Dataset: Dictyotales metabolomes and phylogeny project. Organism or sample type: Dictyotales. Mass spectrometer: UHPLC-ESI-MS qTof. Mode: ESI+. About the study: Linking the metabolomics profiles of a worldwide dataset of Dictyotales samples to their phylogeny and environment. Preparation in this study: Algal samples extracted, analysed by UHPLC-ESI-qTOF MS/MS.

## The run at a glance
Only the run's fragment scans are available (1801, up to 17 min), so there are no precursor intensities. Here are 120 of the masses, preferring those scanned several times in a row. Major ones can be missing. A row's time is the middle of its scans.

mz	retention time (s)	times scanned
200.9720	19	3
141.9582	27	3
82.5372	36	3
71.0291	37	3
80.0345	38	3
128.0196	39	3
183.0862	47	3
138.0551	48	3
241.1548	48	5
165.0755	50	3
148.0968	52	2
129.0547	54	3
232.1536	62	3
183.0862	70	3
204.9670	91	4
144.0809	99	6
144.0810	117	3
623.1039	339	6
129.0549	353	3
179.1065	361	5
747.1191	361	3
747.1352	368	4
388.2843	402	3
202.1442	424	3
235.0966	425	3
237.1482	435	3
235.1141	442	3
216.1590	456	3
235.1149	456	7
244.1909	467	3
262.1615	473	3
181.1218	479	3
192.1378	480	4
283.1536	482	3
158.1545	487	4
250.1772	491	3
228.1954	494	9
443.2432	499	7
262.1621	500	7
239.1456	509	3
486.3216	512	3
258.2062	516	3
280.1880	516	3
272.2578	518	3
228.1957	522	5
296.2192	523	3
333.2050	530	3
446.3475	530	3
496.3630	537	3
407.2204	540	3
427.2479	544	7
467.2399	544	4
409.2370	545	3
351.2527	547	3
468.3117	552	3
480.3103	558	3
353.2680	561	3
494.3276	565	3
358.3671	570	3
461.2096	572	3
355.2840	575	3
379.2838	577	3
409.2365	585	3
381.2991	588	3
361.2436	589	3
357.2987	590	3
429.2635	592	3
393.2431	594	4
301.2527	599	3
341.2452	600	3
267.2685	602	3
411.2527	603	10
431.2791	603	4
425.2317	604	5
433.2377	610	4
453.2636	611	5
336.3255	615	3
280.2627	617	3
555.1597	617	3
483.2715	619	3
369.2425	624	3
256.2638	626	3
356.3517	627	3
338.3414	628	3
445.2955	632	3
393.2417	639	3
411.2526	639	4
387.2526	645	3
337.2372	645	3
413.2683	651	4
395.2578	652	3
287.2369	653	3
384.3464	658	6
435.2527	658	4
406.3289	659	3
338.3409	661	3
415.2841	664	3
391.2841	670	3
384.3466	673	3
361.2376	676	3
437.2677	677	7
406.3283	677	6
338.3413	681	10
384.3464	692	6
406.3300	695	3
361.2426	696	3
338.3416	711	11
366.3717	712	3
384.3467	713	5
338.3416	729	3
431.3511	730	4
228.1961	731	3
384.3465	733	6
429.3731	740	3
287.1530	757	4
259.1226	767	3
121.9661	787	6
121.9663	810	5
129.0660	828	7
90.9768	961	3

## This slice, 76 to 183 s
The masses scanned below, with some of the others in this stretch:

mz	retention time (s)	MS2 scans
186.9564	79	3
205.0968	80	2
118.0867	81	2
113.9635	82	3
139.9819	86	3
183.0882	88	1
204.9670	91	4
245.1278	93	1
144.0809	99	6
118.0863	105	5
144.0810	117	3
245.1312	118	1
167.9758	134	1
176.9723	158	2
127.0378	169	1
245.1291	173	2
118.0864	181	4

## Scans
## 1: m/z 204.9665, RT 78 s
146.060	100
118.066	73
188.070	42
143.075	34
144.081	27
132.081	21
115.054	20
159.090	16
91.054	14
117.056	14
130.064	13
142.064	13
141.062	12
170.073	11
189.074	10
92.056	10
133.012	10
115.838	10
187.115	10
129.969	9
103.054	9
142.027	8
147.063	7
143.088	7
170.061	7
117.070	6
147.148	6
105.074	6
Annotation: Unassigned.

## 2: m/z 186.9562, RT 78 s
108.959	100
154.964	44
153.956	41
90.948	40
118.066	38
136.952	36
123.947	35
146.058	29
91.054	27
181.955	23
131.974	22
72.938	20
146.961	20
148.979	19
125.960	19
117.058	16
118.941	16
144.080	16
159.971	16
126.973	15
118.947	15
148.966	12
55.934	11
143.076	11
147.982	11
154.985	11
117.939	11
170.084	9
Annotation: Likely inorganic or metal-containing ion.

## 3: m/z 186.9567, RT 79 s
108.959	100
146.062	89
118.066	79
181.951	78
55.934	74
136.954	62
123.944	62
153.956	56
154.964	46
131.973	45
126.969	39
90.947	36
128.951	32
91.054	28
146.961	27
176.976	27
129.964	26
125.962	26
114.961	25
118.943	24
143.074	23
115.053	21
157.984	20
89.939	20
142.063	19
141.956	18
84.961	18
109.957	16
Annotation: Likely inorganic or metal-containing ion.

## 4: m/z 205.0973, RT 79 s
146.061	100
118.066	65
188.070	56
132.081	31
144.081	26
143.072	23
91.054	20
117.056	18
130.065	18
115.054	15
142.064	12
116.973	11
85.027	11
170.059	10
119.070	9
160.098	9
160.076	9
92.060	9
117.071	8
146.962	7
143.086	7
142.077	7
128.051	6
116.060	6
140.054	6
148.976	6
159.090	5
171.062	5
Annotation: [M+H]+ of C11H12N2O2; best candidate, uncertain: Tryptophan, NC(Cc1c[nH]c2ccccc12)C(=O)O. Likely class: Indoles and derivatives.
Ranked candidates for C11H12N2O2 [M+H]+: 69% Tryptophan, NC(Cc1c[nH]c2ccccc12)C(=O)O | 31% something else
Annotated peaks: 91.054 C7H7+ | 115.054 C9H7+ (C2H6N2O2 lost) | 117.071 C9H9+ (C2H4N2O2 lost) | 118.066 C8H8N+ (C3H5NO2 lost) | 130.065 C9H8N+ (C2H5NO2 lost) | 132.081 C9H10N+ (C2H3NO2 lost) | 142.064 C10H8N+ (CH5NO2 lost) | 143.072 C10H9N+• | 144.081 C10H10N+ (CH3NO2 lost) | 146.061 C9H8NO+ (C2H5NO lost) | 160.076 C10H10NO+ (CH3NO lost) | 170.059 C11H8NO+ (H2O + NH3 lost) | 188.070 C11H10NO2+ (NH3 lost)

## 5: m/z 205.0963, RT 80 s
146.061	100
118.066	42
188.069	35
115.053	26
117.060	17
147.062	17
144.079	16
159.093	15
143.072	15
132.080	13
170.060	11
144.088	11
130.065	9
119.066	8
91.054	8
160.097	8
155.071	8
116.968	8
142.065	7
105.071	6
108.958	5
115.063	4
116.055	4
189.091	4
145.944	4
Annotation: [M+H]+ of C11H12N2O2; best candidate, uncertain: Tryptophan, NC(Cc1c[nH]c2ccccc12)C(=O)O. Likely class: Indoles and derivatives. A better scan would help confirm this.
Ranked candidates for C11H12N2O2 [M+H]+: 67% Tryptophan, NC(Cc1c[nH]c2ccccc12)C(=O)O | 33% something else
Annotated peaks: 91.054 C7H7+ | 115.053 C9H7+ (C2H6N2O2 lost) | 118.066 C8H8N+ (C3H5NO2 lost) | 130.065 C9H8N+ (C2H5NO2 lost) | 142.065 C10H8N+ (CH5NO2 lost) | 143.072 C10H9N+• | 146.061 C9H8NO+ (C2H5NO lost) | 170.060 C11H8NO+ (H2O + NH3 lost)

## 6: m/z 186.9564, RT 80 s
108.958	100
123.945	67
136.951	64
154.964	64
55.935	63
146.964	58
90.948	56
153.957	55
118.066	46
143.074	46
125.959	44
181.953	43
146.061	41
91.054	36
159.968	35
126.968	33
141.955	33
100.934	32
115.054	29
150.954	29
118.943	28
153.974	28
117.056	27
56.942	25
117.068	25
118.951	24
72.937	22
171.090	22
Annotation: Likely inorganic or metal-containing ion.

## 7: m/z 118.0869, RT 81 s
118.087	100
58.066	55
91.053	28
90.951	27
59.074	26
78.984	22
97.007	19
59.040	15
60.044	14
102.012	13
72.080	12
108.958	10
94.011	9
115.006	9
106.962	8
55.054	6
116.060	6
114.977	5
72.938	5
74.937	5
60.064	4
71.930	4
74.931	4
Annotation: Neutral losses: C2H4O2 to 58.066. Fragments with one fitting formula: 72.080 C4H10N+, 60.044 C2H6NO+, 58.066 C3H8N+, 55.054 C4H7+.

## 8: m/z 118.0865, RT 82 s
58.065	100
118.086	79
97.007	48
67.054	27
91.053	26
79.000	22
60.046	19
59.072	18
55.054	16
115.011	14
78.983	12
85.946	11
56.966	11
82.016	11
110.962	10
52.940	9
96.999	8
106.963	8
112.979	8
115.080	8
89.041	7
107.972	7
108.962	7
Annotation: Ion formula probably C5H12NO2+.

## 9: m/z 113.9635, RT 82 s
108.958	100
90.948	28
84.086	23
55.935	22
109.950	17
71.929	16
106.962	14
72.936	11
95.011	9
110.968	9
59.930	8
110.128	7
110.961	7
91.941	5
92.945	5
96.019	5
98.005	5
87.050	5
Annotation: Likely inorganic or metal-containing ion.

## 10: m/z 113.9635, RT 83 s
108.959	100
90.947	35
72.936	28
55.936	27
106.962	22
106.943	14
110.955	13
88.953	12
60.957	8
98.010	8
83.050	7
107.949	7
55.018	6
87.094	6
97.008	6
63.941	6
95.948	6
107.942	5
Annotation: Likely inorganic or metal-containing ion.

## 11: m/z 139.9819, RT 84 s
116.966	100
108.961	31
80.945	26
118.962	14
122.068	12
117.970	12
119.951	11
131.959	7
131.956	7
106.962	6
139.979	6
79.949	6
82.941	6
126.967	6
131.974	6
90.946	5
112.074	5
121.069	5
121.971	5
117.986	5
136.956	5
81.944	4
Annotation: Likely inorganic or metal-containing ion.

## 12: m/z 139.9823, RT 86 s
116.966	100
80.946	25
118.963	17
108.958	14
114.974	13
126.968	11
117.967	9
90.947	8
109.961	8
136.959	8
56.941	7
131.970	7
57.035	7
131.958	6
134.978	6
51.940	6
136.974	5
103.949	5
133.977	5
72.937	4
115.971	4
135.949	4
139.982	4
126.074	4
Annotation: Likely inorganic or metal-containing ion.

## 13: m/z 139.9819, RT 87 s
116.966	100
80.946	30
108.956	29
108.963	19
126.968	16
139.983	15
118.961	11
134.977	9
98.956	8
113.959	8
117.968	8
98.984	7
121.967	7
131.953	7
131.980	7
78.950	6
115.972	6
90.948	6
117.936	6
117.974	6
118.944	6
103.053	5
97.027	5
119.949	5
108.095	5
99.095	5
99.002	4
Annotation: Likely inorganic or metal-containing ion.

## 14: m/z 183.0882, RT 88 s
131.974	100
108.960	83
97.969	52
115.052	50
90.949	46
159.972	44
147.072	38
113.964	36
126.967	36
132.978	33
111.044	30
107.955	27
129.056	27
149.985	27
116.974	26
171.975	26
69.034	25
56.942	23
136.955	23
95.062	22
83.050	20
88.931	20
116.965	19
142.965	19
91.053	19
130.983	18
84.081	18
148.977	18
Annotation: Fragments with one fitting formula: 84.081 C5H10N+. Possible markers: 84.081 (lysine or pipecolate immonium).

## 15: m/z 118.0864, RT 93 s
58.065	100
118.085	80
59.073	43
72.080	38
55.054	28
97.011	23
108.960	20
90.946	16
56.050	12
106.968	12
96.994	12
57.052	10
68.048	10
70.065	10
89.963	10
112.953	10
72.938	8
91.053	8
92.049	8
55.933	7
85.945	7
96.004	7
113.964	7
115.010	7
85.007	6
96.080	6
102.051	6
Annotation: Composition C5H12NO2+; not identified further.
Annotated peaks: 55.054 C4H7+ (CH5NO2 lost) | 56.050 C3H6N+ (C2H6O2 lost) | 58.065 C3H8N+ (C2H4O2 lost) | 70.065 C4H8N+ (CH4O2 lost) | 72.080 C4H10N+ (CH2O2 lost) | 118.085 C5H12NO2+ precursor

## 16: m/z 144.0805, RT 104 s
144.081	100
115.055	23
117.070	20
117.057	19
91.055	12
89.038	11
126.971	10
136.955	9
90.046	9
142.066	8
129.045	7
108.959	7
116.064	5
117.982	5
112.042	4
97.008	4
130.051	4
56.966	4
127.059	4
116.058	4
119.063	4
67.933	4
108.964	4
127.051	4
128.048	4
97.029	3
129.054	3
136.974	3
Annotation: Composition C10H10N+; not identified further.

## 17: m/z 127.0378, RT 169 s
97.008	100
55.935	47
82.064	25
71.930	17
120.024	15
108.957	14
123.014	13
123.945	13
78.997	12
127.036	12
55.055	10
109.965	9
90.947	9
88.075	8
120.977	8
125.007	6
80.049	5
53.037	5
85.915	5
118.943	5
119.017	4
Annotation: Fragments with one fitting formula: 55.055 C4H7+.

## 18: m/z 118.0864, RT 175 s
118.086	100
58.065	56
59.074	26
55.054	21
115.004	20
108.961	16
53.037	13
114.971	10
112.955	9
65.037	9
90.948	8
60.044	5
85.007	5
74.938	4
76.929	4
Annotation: Composition C5H12NO2+; not identified further.
Annotated peaks: 55.054 C4H7+ (CH5NO2 lost) | 58.065 C3H8N+ (C2H4O2 lost) | 60.044 C2H6NO+ (C3H6O lost) | 118.086 C5H12NO2+ precursor

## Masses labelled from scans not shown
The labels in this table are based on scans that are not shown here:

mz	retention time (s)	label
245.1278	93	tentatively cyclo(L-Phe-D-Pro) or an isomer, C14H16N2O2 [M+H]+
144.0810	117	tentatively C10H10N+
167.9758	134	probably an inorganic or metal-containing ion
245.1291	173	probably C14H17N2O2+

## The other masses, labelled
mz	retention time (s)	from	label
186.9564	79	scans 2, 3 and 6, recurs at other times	probably an inorganic or metal-containing ion (perhaps background, or a peak's tail)
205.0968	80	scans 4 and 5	tentatively Tryptophan, C11H12N2O2 [M+H]+
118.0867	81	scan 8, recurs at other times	tentatively C5H12NO2+ (perhaps background, or a peak's tail)
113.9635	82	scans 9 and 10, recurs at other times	probably an inorganic or metal-containing ion (perhaps background, or a peak's tail)
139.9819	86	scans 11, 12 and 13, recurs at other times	probably an inorganic or metal-containing ion (perhaps background, or a peak's tail)
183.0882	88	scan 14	unknown
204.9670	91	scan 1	unknown
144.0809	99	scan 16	probably C10H10N+
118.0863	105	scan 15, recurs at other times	C5H12NO2+ (perhaps background, or a peak's tail)
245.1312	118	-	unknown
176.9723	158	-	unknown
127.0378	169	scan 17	unknown
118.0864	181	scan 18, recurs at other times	C5H12NO2+ (perhaps background, or a peak's tail)